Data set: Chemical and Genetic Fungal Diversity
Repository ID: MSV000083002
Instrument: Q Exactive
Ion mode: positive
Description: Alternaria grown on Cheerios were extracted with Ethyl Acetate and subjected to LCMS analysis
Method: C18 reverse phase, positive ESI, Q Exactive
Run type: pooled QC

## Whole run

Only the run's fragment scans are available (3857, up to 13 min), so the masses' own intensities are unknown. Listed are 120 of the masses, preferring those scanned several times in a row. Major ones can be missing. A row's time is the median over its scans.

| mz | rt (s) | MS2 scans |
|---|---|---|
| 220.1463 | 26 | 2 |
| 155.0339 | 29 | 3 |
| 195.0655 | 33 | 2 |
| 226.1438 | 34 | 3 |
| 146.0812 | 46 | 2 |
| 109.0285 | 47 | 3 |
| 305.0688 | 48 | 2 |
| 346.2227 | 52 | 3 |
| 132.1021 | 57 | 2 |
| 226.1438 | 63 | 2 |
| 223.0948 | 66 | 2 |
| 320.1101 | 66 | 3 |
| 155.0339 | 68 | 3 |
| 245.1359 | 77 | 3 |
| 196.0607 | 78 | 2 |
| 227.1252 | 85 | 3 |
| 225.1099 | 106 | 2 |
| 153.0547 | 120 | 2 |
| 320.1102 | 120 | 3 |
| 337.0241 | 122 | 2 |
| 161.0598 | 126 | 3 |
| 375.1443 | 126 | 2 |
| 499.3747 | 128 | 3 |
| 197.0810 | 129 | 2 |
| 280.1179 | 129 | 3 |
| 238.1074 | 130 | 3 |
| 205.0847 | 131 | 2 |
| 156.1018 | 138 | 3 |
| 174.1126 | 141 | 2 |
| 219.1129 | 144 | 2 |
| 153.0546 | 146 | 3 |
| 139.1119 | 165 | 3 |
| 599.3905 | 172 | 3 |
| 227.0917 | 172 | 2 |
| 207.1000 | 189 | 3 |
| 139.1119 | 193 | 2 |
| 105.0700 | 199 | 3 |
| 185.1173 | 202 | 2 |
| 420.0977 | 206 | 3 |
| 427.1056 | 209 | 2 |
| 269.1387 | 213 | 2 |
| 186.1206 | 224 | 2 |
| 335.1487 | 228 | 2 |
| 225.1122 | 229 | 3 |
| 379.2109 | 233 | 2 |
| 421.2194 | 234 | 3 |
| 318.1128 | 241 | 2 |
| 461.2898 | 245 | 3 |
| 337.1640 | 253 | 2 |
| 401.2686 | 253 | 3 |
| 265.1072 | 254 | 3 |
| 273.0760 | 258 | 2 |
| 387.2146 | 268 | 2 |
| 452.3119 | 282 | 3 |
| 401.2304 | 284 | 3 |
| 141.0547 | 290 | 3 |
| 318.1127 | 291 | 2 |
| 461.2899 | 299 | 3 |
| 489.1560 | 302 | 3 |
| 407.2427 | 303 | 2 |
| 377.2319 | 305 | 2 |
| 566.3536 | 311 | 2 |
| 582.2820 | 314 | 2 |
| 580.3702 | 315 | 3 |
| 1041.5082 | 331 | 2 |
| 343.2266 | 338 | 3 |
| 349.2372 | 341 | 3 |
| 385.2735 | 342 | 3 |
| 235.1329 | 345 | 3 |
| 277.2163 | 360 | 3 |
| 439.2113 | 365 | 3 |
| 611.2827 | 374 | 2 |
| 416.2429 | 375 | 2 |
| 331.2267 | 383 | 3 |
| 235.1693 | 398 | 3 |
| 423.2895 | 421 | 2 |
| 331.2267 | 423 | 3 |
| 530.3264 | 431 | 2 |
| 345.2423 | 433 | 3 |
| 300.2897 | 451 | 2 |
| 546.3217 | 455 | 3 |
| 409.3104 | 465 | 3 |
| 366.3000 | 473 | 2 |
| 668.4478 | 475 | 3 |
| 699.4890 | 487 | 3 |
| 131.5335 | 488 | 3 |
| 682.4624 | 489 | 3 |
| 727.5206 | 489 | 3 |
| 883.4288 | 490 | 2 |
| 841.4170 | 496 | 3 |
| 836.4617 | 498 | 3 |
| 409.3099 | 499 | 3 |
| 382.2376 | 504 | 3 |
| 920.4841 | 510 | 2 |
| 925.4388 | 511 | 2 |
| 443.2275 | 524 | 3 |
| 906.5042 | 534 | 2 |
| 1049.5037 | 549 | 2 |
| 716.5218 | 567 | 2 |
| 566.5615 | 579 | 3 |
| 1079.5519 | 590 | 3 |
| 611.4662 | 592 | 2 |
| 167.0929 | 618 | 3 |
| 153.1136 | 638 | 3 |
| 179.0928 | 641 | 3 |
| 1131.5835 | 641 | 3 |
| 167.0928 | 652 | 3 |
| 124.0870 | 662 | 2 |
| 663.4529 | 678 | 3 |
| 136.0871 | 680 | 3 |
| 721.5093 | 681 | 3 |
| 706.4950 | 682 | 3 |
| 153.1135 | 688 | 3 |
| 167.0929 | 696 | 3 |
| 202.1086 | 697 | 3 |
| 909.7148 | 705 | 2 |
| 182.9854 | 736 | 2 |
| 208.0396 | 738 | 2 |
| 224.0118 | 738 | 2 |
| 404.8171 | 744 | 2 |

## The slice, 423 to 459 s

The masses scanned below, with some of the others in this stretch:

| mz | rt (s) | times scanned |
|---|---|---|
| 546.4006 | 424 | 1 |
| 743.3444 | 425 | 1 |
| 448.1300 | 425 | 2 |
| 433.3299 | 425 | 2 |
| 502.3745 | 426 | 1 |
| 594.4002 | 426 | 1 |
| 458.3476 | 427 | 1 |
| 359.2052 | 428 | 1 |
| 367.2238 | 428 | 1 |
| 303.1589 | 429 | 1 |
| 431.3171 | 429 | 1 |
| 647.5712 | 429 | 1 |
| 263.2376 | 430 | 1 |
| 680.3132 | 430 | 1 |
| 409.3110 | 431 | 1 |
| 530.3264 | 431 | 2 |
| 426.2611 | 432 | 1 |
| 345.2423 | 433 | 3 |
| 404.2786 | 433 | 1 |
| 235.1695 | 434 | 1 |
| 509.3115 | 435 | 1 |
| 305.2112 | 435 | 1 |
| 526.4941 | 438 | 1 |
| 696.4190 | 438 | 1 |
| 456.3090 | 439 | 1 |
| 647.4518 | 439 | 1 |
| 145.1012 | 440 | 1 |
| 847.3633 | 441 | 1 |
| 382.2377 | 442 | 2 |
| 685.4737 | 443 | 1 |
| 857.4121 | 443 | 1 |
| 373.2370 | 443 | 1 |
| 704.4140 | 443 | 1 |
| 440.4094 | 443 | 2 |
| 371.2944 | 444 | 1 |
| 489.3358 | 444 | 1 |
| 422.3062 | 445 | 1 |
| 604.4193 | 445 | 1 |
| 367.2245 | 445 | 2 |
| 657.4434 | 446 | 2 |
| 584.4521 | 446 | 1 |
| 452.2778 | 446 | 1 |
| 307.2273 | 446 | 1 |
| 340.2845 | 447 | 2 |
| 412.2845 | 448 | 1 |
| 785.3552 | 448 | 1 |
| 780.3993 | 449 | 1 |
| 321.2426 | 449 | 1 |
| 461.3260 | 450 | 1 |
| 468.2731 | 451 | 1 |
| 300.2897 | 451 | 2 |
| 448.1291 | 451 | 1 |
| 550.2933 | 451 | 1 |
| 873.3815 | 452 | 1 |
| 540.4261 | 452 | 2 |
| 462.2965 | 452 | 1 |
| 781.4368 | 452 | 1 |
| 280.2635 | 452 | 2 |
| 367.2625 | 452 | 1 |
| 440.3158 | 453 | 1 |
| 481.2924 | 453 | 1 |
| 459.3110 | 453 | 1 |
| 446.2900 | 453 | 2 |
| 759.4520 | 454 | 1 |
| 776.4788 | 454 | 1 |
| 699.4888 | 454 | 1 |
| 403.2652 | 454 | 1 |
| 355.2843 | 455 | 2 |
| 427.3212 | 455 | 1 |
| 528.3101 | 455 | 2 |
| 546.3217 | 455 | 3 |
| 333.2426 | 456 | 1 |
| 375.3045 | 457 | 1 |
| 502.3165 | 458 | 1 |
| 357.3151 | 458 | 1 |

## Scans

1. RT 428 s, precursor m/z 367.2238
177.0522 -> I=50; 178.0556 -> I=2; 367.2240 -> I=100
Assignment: Ion formula probably C22H32NaO3+. Estimated probability 0.81. Class: Prenol lipids.
Structure candidates for C22H32O3 [M+Na]+, most likely first:
- Tricycloalternarene 4a, COC1CCC(=O)C2=C1OC1(C)CC=C(C(C)CCC=C(C)C)C1C2: 19%
- Tricycloalternarene 4b, COC1CCC2=C(CC3C(C(C)CCC=C(C)C)=CCC3(C)O2)C1=O: 16%
- not listed: 65%
Peaks:
- 367.2240 = C22H32NaO3+ precursor
- 177.0522 = C8H10NaO3+

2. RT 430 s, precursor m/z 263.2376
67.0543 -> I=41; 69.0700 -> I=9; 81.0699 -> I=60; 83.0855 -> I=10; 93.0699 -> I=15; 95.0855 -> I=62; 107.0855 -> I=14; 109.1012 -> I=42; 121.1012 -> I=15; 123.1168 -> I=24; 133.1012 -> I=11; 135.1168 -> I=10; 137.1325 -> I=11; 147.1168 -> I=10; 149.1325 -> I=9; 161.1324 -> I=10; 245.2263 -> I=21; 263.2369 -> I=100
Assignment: The ion is C18H31O+. Estimated probability 1.00. Class: Fatty Acyls.
Peaks:
- 263.2369 = C18H31O+ precursor
- 245.2263 = C18H29+
- 161.1324 = C12H17+
- 149.1325 = C11H17+
- 147.1168 = C11H15+
- 137.1325 = C10H17+
- 135.1168 = C10H15+
- 133.1012 = C10H13+
- 123.1168 = C9H15+
- 121.1012 = C9H13+
- 109.1012 = C8H13+
- 107.0855 = C8H11+
- 95.0855 = C7H11+
- 93.0699 = C7H9+
- 83.0855 = C6H11+
- 81.0699 = C6H9+
- 69.0700 = C5H9+
- 67.0543 = C5H7+

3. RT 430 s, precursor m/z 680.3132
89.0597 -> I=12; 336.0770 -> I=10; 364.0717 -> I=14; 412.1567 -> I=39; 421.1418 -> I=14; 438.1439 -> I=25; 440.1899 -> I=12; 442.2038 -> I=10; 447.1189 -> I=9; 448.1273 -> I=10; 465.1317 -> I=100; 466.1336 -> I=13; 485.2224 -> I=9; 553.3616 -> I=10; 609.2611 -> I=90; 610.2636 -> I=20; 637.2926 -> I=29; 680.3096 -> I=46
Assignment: Low-mass fragments fit 89.0597 C4H9O2+.

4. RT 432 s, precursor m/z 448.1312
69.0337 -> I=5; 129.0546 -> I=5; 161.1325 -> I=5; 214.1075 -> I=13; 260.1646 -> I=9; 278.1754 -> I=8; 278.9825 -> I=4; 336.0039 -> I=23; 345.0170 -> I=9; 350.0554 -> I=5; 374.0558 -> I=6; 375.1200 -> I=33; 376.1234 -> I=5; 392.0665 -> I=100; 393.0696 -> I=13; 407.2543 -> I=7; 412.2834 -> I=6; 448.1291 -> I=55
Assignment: Low-mass fragments fit 161.1325 C12H17+, 69.0337 C4H5O+.

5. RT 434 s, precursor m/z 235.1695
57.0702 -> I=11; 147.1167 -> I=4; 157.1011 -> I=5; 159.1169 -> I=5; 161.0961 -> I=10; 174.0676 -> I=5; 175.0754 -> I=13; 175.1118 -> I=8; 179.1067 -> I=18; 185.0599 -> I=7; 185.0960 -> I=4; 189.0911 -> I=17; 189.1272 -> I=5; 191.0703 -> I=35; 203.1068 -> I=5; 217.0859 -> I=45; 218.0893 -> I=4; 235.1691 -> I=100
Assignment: Ion C15H23O2+, likely [M+H]+ of C15H22O2; structure open.

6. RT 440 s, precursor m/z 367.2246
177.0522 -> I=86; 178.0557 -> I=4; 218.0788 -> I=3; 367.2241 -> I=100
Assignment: Ion formula probably C22H32NaO3+. Estimated probability 0.81. Class: Prenol lipids.
Structure candidates for C22H32O3 [M+Na]+, most likely first:
- Tricycloalternarene 4a, COC1CCC(=O)C2=C1OC1(C)CC=C(C(C)CCC=C(C)C)C1C2: 19%
- Tricycloalternarene 4b, COC1CCC2=C(CC3C(C(C)CCC=C(C)C)=CCC3(C)O2)C1=O: 16%
- not listed: 65%
Peaks:
- 367.2241 = C22H32NaO3+ precursor
- 177.0522 = C8H10NaO3+

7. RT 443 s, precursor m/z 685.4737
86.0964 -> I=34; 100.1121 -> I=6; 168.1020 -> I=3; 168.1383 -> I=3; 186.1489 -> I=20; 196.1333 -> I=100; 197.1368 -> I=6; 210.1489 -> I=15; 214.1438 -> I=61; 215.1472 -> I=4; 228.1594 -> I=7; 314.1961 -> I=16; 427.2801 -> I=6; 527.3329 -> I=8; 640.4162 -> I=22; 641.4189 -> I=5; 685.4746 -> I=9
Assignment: [M+NH4]+ of C35H61N3O9; a weak lead is Enniatin I, CCC(C)C1OC(=O)C(C(C)C)N(C)C(=O)C(C(C)C)OC(=O)C(C(C)C)N(C)C(=O)C(C(C)CC)OC(=O)C(C(C)C)N(C)C1=O or something close to it. Estimated probability 0.52. Class: Peptidomimetics.
Peaks:
- 685.4746 = C35H65N4O9+ precursor
- 640.4162 = C33H58N3O9+
- 527.3329 = C27H47N2O8+
- 427.2801 = C22H39N2O6+
- 314.1961 = C16H28NO5+
- 228.1594 = C12H22NO3+
- 214.1438 = C11H20NO3+
- 210.1489 = C12H20NO2+
- 196.1333 = C11H18NO2+
- 186.1489 = C10H20NO2+
- 100.1121 = C6H14N+
- 86.0964 = C5H12N+

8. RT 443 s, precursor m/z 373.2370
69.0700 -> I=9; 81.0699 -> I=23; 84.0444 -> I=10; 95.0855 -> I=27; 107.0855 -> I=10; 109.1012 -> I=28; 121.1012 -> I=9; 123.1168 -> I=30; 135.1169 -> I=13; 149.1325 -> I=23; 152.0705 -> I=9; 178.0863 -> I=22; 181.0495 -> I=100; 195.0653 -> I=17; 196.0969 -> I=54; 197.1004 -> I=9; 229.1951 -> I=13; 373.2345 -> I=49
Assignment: Ion C23H33O4+, likely [M+H]+ of C23H32O4; structure open. A better scan would help confirm this. Estimated probability 0.80.
Peaks:
- 373.2345 = C23H33O4+ precursor
- 229.1951 = C17H25+
- 195.0653 = C10H11O4+
- 181.0495 = C9H9O4+
- 149.1325 = C11H17+
- 135.1169 = C10H15+
- 123.1168 = C9H15+
- 121.1012 = C9H13+
- 109.1012 = C8H13+
- 107.0855 = C8H11+
- 95.0855 = C7H11+
- 81.0699 = C6H9+
- 69.0700 = C5H9+

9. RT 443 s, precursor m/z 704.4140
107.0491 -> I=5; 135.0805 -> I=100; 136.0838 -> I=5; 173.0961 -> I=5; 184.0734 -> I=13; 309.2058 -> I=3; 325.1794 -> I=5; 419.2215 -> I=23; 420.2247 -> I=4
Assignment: [M+NH4]+ of C42H54O8, probably CCCCOCCOCC(O)COc1ccc(C(C)(C)c2ccc(OCC(O)COc3ccc(C(C)(C)c4ccc(O)cc4)cc3)cc2)cc1. Estimated probability 0.74. Class: Benzene and substituted derivatives.
Structure candidates for C42H54O8 [M+NH4]+, most likely first:
- CCCCOCCOCC(O)COc1ccc(C(C)(C)c2ccc(OCC(O)COc3ccc(C(C)(C)c4ccc(O)cc4)cc3)cc2)cc1: 74%
- not listed: 26%
Peaks:
- 419.2215 = C27H31O4+
- 325.1794 = C21H25O3+
- 173.0961 = C12H13O+
- 135.0805 = C9H11O+
- 107.0491 = C7H7O+

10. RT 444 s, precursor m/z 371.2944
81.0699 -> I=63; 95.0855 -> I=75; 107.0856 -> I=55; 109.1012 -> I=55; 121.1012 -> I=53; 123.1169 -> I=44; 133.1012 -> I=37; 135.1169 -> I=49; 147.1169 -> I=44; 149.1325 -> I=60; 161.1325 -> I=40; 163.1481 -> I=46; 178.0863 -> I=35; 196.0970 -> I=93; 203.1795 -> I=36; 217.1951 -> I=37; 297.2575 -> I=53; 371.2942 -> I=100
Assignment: The ion is C25H39O2+. Estimated probability 1.00.
Peaks:
- 371.2942 = C25H39O2+ precursor
- 297.2575 = C22H33+
- 217.1951 = C16H25+
- 203.1795 = C15H23+
- 163.1481 = C12H19+
- 161.1325 = C12H17+
- 149.1325 = C11H17+
- 147.1169 = C11H15+
- 135.1169 = C10H15+
- 133.1012 = C10H13+
- 123.1169 = C9H15+
- 121.1012 = C9H13+
- 109.1012 = C8H13+
- 107.0856 = C8H11+
- 95.0855 = C7H11+
- 81.0699 = C6H9+

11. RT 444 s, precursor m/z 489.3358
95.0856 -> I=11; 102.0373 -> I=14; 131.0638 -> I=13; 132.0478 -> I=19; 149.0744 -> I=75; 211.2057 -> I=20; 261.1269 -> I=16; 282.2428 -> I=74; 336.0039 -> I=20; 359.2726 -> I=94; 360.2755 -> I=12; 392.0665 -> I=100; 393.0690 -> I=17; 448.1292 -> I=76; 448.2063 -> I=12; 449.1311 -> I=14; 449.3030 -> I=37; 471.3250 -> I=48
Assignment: Ion C25H49N2O5S+, likely [M+H]+ of C25H48N2O5S; structure open. Estimated probability 0.96.
Peaks:
- 471.3250 = C25H47N2O4S+
- 449.3030 = C22H45N2O5S+
- 359.2726 = C19H39N2O2S+
- 282.2428 = C17H32NO2+
- 211.2057 = C14H27O+
- 149.0744 = C5H13N2OS+
- 132.0478 = C5H10NOS+
- 131.0638 = C5H11N2S+
- 102.0373 = C4H8NS+
- 95.0856 = C7H11+

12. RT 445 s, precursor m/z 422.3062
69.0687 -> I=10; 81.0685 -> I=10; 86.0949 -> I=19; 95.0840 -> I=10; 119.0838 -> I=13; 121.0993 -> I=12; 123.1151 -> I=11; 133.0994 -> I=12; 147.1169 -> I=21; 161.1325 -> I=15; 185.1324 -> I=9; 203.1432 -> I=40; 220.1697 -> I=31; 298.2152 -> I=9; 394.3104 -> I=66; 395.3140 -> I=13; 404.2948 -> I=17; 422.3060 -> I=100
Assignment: Ion formula probably C28H40NO2+. Estimated probability 0.81.
Peaks:
- 422.3060 = C28H40NO2+ precursor
- 404.2948 = C28H38NO+
- 394.3104 = C27H40NO+
- 220.1697 = C14H22NO+
- 203.1432 = C14H19O+
- 185.1324 = C14H17+
- 161.1325 = C12H17+
- 147.1169 = C11H15+

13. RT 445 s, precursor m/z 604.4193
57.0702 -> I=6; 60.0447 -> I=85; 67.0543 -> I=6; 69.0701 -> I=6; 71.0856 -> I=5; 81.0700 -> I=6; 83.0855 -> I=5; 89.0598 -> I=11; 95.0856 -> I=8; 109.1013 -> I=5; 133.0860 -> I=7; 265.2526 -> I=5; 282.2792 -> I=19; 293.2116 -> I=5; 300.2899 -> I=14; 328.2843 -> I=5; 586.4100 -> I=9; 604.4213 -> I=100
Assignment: Ion formula probably C35H58NO7+. Estimated probability 0.61.
Peaks:
- 604.4213 = C35H58NO7+ precursor
- 586.4100 = C35H56NO6+
- 328.2843 = C19H38NO3+
- 300.2899 = C18H38NO2+
- 293.2116 = C18H29O3+
- 282.2792 = C18H36NO+
- 265.2526 = C18H33O+
- 109.1013 = C8H13+
- 95.0856 = C7H11+
- 83.0855 = C6H11+
- 81.0700 = C6H9+
- 71.0856 = C5H11+
- 69.0701 = C5H9+
- 67.0543 = C5H7+
- 60.0447 = C2H6NO+
- 57.0702 = C4H9+

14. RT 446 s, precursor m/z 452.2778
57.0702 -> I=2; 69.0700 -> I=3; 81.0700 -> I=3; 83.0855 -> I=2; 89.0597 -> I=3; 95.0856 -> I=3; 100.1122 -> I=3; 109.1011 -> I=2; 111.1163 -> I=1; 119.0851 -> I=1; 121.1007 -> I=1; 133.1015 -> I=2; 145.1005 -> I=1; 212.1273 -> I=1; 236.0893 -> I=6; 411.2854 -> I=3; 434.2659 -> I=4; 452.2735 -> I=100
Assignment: Low-mass fragments fit 133.1015 C10H13+, 121.1007 C9H13+, 119.0851 C9H11+, 111.1163 C8H15+, 109.1011 C8H13+, 100.1122 C6H14N+, 95.0856 C7H11+, 89.0597 C4H9O2+, 83.0855 C6H11+, 81.0700 C6H9+, 69.0700 C5H9+, 57.0702 C4H9+. Often a marker: 89.0597 (polyethylene glycol unit); isomers are possible.

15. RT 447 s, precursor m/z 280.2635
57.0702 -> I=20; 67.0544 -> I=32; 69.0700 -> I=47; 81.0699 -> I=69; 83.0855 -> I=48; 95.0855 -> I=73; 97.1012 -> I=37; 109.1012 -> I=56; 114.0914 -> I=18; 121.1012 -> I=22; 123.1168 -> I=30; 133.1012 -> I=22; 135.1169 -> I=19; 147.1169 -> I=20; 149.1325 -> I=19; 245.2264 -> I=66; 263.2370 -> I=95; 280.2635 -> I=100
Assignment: A weak lead: FA 18:2 amide, C18H33NO, [M+H]+. Estimated probability 0.66.
Peaks:
- 280.2635 = C18H34NO+ precursor
- 263.2370 = C18H31O+
- 245.2264 = C18H29+
- 149.1325 = C11H17+
- 147.1169 = C11H15+
- 135.1169 = C10H15+
- 133.1012 = C10H13+
- 123.1168 = C9H15+
- 121.1012 = C9H13+
- 114.0914 = C6H12NO+
- 109.1012 = C8H13+
- 97.1012 = C7H13+
- 95.0855 = C7H11+
- 83.0855 = C6H11+
- 81.0699 = C6H9+
- 69.0700 = C5H9+
- 67.0544 = C5H7+
- 57.0702 = C4H9+

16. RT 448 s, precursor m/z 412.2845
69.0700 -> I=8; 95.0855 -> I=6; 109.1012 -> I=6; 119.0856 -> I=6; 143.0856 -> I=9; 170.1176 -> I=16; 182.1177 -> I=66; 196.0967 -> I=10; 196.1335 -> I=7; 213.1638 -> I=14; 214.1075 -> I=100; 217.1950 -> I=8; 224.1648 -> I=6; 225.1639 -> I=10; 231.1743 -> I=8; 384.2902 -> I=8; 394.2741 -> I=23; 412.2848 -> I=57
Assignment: The ion is C26H38NO3+. Estimated probability 0.99. Class: Prenol lipids.
Peaks:
- 412.2848 = C26H38NO3+ precursor
- 394.2741 = C26H36NO2+
- 384.2902 = C25H38NO2+
- 231.1743 = C16H23O+
- 225.1639 = C17H21+
- 224.1648 = C13H22NO2+
- 217.1950 = C16H25+
- 213.1638 = C16H21+
- 196.1335 = C11H18NO2+
- 196.0967 = C10H14NO3+
- 182.1177 = C10H16NO2+
- 170.1176 = C9H16NO2+
- 143.0856 = C11H11+
- 119.0856 = C9H11+
- 109.1012 = C8H13+
- 95.0855 = C7H11+
- 69.0700 = C5H9+

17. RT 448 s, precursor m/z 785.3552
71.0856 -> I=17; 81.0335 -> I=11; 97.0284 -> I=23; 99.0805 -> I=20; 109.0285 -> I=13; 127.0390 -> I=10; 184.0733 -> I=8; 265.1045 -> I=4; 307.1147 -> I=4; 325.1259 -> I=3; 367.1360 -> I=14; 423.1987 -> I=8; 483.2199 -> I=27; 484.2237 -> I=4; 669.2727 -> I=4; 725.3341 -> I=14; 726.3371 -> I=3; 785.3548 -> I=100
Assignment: Ion formula probably C36H58NaO17+. Estimated probability 0.51.
Peaks:
- 785.3548 = C36H58NaO17+ precursor
- 725.3341 = C34H54NaO15+
- 669.2727 = C30H46NaO15+
- 483.2199 = C22H36NaO10+
- 423.1987 = C20H32NaO8+
- 367.1360 = C16H24NaO8+
- 325.1259 = C14H22NaO7+
- 307.1147 = C14H20NaO6+
- 265.1045 = C12H18NaO5+
- 127.0390 = C6H7O3+
- 109.0285 = C6H5O2+
- 99.0805 = C6H11O+
- 97.0284 = C5H5O2+
- 81.0335 = C5H5O+
- 71.0856 = C5H11+

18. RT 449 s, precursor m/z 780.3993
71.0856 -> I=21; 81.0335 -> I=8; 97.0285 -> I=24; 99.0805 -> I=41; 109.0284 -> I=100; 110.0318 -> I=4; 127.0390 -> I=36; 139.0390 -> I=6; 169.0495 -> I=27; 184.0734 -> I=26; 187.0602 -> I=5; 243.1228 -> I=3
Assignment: Ion formula probably C36H62NO17+. Estimated probability 0.53.
Peaks:
- 187.0602 = C8H11O5+
- 169.0495 = C8H9O4+
- 139.0390 = C7H7O3+
- 127.0390 = C6H7O3+
- 109.0284 = C6H5O2+
- 99.0805 = C6H11O+
- 97.0285 = C5H5O2+
- 81.0335 = C5H5O+
- 71.0856 = C5H11+

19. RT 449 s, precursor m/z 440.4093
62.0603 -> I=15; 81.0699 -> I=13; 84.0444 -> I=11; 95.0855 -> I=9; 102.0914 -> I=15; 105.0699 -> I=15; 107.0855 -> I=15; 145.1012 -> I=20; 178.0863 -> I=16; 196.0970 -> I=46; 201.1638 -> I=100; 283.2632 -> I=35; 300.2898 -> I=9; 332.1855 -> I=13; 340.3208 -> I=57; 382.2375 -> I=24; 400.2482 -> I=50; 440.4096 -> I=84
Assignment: Ion formula probably C27H54NO3+. Estimated probability 0.56.
Structure candidates for C27H53NO3 [M+H]+, most likely first:
- CCCCCCCCCCCCCCCC(=O)OCCN1C(C)(C)CC(O)CC1(C)C (in silico): 14%
- not listed: 86%
Peaks:
- 440.4096 = C27H54NO3+ precursor
- 340.3208 = C21H42NO2+
- 300.2898 = C18H38NO2+
- 283.2632 = C18H35O2+
- 201.1638 = C15H21+
- 145.1012 = C11H13+
- 107.0855 = C8H11+
- 105.0699 = C8H9+
- 102.0914 = C5H12NO+
- 95.0855 = C7H11+
- 84.0444 = C4H6NO+
- 81.0699 = C6H9+
- 62.0603 = C2H8NO+

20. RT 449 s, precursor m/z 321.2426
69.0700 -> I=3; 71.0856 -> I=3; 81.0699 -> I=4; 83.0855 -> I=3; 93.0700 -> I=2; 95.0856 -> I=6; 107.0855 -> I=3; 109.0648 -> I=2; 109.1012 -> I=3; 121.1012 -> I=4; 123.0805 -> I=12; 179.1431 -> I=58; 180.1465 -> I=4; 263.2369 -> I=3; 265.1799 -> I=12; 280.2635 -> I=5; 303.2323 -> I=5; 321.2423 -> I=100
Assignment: A weak lead: FA 20:4;O, C20H32O3, [M+H]+. Estimated probability 0.53.
Peaks:
- 321.2423 = C20H33O3+ precursor
- 303.2323 = C20H31O2+
- 265.1799 = C16H25O3+
- 263.2369 = C18H31O+
- 179.1431 = C12H19O+
- 123.0805 = C8H11O+
- 121.1012 = C9H13+
- 109.1012 = C8H13+
- 109.0648 = C7H9O+
- 107.0855 = C8H11+
- 95.0856 = C7H11+
- 93.0700 = C7H9+
- 83.0855 = C6H11+
- 81.0699 = C6H9+
- 71.0856 = C5H11+
- 69.0700 = C5H9+

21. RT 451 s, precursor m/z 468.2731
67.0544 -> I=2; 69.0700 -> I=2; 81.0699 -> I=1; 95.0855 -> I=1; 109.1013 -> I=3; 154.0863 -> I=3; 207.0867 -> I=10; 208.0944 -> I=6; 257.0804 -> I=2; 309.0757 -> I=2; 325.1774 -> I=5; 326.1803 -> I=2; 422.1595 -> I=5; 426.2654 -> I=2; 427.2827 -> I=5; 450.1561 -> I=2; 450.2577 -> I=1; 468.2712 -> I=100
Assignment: Ion formula probably C26H39NNaO5+. A better scan would help confirm this. Estimated probability 0.70.
Peaks:
- 468.2712 = C26H39NNaO5+ precursor
- 426.2654 = C26H36NO4+
- 325.1774 = C19H26NaO3+
- 257.0804 = C15H13O4+
- 208.0944 = C9H15NNaO3+
- 154.0863 = C8H12NO2+
- 109.1013 = C8H13+
- 95.0855 = C7H11+
- 81.0699 = C6H9+
- 69.0700 = C5H9+
- 67.0544 = C5H7+

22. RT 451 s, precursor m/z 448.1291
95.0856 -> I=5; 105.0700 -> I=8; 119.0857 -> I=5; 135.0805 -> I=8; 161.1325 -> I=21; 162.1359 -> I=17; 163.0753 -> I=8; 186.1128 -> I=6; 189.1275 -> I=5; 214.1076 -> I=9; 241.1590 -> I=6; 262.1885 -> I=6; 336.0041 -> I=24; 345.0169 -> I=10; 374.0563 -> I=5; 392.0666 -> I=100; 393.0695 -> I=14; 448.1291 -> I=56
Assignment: Losses from the precursor: C4H8 to 392.0666. Low-mass fragments fit 161.1325 C12H17+, 135.0805 C9H11O+, 119.0857 C9H11+, 105.0700 C8H9+.

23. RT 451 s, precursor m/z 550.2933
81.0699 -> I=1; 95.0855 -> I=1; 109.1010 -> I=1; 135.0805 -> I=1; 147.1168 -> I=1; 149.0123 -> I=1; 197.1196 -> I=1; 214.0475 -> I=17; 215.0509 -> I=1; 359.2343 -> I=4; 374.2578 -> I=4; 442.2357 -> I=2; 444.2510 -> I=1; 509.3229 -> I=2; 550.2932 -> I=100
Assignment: Ion formula probably C34H41NNaO4+. Estimated probability 0.56.
Peaks:
- 550.2932 = C34H41NNaO4+ precursor
- 444.2510 = C27H35NNaO3+
- 442.2357 = C27H33NNaO3+
- 374.2578 = C25H35NaO+•
- 359.2343 = C24H32NaO+
- 214.0475 = C10H9NNaO3+
- 135.0805 = C9H11O+
- 109.1010 = C8H13+
- 95.0855 = C7H11+
- 81.0699 = C6H9+

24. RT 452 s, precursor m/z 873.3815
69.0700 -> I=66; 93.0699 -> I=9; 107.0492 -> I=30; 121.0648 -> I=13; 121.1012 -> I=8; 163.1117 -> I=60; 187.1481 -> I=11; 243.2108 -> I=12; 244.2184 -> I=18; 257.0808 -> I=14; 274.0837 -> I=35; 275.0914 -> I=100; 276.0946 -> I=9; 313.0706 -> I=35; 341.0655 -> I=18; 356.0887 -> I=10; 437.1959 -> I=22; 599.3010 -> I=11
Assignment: Low-mass fragments fit 163.1117 C11H15O+, 121.1012 C9H13+, 121.0648 C8H9O+, 107.0492 C7H7O+, 93.0699 C7H9+, 69.0700 C5H9+.

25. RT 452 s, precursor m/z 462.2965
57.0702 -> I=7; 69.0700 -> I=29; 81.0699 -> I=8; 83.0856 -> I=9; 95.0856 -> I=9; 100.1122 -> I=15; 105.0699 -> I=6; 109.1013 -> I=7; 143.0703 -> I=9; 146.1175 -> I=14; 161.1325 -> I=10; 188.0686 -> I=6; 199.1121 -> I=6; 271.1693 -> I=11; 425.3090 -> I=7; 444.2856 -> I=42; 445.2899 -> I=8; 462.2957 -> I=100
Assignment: Ion formula probably C28H41NNaO3+. This ion alone may not settle the call. Estimated probability 0.78.
Peaks:
- 462.2957 = C28H41NNaO3+ precursor
- 271.1693 = C18H23O2+
- 199.1121 = C14H15O+
- 188.0686 = C9H11NNaO2+
- 161.1325 = C12H17+
- 146.1175 = C7H16NO2+
- 143.0703 = C7H11O3+
- 109.1013 = C8H13+
- 105.0699 = C8H9+
- 100.1122 = C6H14N+
- 95.0856 = C7H11+
- 83.0856 = C6H11+
- 81.0699 = C6H9+
- 69.0700 = C5H9+
- 57.0702 = C4H9+

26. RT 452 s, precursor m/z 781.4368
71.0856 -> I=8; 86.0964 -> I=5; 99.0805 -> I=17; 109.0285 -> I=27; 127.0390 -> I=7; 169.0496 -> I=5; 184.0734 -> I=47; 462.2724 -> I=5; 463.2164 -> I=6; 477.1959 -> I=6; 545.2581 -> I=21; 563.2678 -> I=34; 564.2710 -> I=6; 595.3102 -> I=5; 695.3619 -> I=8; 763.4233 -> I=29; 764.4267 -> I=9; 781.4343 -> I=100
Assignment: Low-mass fragments fit 169.0496 C8H9O4+, 127.0390 C6H7O3+, 109.0285 C6H5O2+, 99.0805 C6H11O+, 86.0964 C5H12N+, 71.0856 C5H11+.

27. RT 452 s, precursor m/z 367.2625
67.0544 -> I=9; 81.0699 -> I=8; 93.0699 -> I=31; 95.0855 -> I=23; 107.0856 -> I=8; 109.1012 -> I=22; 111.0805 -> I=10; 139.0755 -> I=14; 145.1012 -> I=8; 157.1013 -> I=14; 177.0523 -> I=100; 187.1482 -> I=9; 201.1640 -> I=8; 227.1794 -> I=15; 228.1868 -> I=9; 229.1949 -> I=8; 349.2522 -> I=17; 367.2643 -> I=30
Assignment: The ion is C25H35O2+. Estimated probability 0.98.
Peaks:
- 367.2643 = C25H35O2+ precursor
- 349.2522 = C25H33O+
- 229.1949 = C17H25+
- 227.1794 = C17H23+
- 201.1640 = C15H21+
- 187.1482 = C14H19+
- 157.1013 = C12H13+
- 145.1012 = C11H13+
- 139.0755 = C8H11O2+
- 111.0805 = C7H11O+
- 109.1012 = C8H13+
- 107.0856 = C8H11+
- 95.0855 = C7H11+
- 93.0699 = C7H9+
- 81.0699 = C6H9+
- 67.0544 = C5H7+

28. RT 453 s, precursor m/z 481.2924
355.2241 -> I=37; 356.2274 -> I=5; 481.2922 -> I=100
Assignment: Ion C28H42NaO5+, likely [M+Na]+ of C28H42O5; structure open. Estimated probability 0.84. Class: Prenol lipids.
Peaks:
- 481.2922 = C28H42NaO5+ precursor
- 355.2241 = C21H32NaO3+

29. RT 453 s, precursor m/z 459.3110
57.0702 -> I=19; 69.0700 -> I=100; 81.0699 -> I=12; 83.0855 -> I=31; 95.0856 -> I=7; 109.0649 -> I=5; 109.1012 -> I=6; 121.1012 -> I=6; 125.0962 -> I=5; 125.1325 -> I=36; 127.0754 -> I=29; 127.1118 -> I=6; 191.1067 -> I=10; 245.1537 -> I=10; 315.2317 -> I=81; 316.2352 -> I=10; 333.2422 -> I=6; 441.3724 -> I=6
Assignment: Elutes with scan 28, and together they fit one molecule, C28H42O5, as [M+Na]+ there and [M+H]+ here. [M+H]+ of C28H42O5; a weak lead is Chaxine B, CC(C)C(C)C=CC(C)C1CCC2C(=CC(=O)OC3(C)CCC(O)CC3=O)C(=O)CCC21C or something close to it. Estimated probability 0.52. Class: Prenol lipids.
Structure candidates for C28H42O5 [M+H]+, most likely first:
- Chaxine B, CC(C)C(C)C=CC(C)C1CCC2C(=CC(=O)OC3(C)CCC(O)CC3=O)C(=O)CCC21C: 38%
- CC(C)C(C)C=CC(C)C1CCC2C(=CC(=O)OC3CCC(C)(O)C(=O)C3)C(=O)CCC21C: 22%
- not listed: 40%
Peaks:
- 333.2422 = C21H33O3+
- 315.2317 = C21H31O2+
- 245.1537 = C16H21O2+
- 191.1067 = C12H15O2+
- 127.1118 = C8H15O+
- 127.0754 = C7H11O2+
- 125.1325 = C9H17+
- 125.0962 = C8H13O+
- 121.1012 = C9H13+
- 109.1012 = C8H13+
- 109.0649 = C7H9O+
- 95.0856 = C7H11+
- 83.0855 = C6H11+
- 81.0699 = C6H9+
- 69.0700 = C5H9+
- 57.0702 = C4H9+

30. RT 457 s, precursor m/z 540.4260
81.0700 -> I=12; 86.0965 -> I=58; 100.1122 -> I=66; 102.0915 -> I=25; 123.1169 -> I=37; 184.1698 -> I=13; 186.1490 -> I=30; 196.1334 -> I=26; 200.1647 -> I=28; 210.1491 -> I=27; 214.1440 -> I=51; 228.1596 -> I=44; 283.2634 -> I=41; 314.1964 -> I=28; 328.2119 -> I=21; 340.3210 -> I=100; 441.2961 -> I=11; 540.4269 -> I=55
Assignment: Ion formula probably C31H58NO6+. Estimated probability 0.78.
Peaks:
- 540.4269 = C31H58NO6+ precursor
- 340.3210 = C21H42NO2+
- 328.2119 = C17H30NO5+
- 314.1964 = C16H28NO5+
- 283.2634 = C18H35O2+
- 228.1596 = C12H22NO3+
- 214.1440 = C11H20NO3+
- 210.1491 = C12H20NO2+
- 200.1647 = C11H22NO2+
- 196.1334 = C11H18NO2+
- 186.1490 = C10H20NO2+
- 184.1698 = C11H22NO+
- 123.1169 = C9H15+
- 102.0915 = C5H12NO+
- 100.1122 = C6H14N+
- 86.0965 = C5H12N+
- 81.0700 = C6H9+

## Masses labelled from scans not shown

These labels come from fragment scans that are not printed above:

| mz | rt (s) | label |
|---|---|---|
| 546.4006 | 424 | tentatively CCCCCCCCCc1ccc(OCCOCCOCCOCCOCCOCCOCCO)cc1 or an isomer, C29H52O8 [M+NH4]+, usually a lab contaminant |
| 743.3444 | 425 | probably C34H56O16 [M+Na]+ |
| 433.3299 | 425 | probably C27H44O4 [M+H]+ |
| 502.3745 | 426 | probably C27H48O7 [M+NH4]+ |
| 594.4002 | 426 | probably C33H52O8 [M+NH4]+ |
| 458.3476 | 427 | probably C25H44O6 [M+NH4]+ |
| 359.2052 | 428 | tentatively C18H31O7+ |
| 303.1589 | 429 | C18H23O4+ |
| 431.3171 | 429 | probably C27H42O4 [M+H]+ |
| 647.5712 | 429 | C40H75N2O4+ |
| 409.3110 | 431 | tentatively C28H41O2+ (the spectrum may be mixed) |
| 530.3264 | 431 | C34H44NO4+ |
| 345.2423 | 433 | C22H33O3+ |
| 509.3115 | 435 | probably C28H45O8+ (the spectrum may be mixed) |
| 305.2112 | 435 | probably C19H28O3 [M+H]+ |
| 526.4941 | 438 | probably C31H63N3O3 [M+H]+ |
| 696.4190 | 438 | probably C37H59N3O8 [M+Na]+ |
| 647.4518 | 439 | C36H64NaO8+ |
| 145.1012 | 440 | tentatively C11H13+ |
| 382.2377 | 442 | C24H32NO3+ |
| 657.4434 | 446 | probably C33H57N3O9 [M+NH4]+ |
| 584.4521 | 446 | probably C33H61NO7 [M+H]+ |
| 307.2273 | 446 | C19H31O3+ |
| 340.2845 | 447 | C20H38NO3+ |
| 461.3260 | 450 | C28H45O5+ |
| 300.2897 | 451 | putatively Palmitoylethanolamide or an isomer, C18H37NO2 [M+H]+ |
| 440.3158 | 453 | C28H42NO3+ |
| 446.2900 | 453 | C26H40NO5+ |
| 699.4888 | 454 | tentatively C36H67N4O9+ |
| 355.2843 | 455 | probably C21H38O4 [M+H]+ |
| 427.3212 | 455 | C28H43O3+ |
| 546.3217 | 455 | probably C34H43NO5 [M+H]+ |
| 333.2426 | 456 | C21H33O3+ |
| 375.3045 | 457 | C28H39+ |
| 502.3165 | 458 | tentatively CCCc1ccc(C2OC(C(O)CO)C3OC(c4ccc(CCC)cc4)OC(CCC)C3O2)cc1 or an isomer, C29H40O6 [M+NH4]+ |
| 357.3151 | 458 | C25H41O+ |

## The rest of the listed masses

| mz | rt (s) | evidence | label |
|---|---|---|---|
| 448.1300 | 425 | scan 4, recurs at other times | not assigned (perhaps background, or a peak's tail) |
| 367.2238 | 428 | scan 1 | tentatively C22H32NaO3+ |
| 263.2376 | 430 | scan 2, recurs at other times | C18H31O+ (perhaps background, or a peak's tail) |
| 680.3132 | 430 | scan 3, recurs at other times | not assigned (perhaps background, or a peak's tail) |
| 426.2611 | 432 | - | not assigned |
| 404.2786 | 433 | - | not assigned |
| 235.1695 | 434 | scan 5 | probably C15H22O2 [M+H]+ |
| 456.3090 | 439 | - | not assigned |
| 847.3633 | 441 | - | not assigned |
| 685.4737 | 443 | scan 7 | tentatively Enniatin I or an isomer, C35H61N3O9 [M+NH4]+ |
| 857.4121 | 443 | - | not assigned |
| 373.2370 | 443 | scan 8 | probably C23H32O4 [M+H]+ |
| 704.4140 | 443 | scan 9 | likely CCCCOCCOCC(O)COc1ccc(C(C)(C)c2ccc(OCC(O)COc3ccc(C(C)(C)c4ccc(O)cc4)cc3)cc2)cc1, C42H54O8 [M+NH4]+ |
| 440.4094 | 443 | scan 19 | tentatively C27H54NO3+ |
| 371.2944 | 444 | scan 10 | C25H39O2+ |
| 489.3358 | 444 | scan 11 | probably C25H48N2O5S [M+H]+ |
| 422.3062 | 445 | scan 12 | tentatively C28H40NO2+ |
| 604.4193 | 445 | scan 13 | tentatively C35H58NO7+ |
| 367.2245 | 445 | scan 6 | tentatively C22H32NaO3+ |
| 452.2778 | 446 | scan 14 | not assigned |
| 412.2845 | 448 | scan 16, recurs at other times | C26H38NO3+ (perhaps background, or a peak's tail) |
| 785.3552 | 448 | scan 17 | tentatively C36H58NaO17+ |
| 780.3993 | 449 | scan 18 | tentatively C36H62NO17+ |
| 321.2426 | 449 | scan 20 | tentatively FA 20:4;O, C20H32O3 [M+H]+ |
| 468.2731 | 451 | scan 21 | tentatively C26H39NNaO5+ |
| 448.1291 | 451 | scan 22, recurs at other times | not assigned (perhaps background, or a peak's tail) |
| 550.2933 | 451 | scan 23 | tentatively C34H41NNaO4+ |
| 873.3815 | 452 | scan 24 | not assigned |
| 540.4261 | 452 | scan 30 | tentatively C31H58NO6+ |
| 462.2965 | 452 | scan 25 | tentatively C28H41NNaO3+ |
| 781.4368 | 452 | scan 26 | not assigned |
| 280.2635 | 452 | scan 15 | tentatively FA 18:2 amide, C18H33NO [M+H]+ |
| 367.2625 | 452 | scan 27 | C25H35O2+ |
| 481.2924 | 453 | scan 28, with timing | probably [M+Na]+ of the molecule that gives 459.3110 (tentatively Chaxine B or an isomer) |
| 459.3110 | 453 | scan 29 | tentatively Chaxine B or an isomer, C28H42O5 [M+H]+ |
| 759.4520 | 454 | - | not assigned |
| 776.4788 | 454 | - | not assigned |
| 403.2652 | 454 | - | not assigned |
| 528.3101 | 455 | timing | probably [M+H-H2O]+ of the molecule that gives 546.3217 (C34H43NO5) |

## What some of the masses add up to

- At 453 s, 2 masses probably come from one molecule, tentatively Chaxine B or an isomer (C28H42O5): 459.3110 [M+H]+ and 481.2924 [M+Na]+.
- At 455 s, 2 masses probably come from one molecule, C34H43NO5: 546.3217 [M+H]+ and 528.3101 [M+H-H2O]+.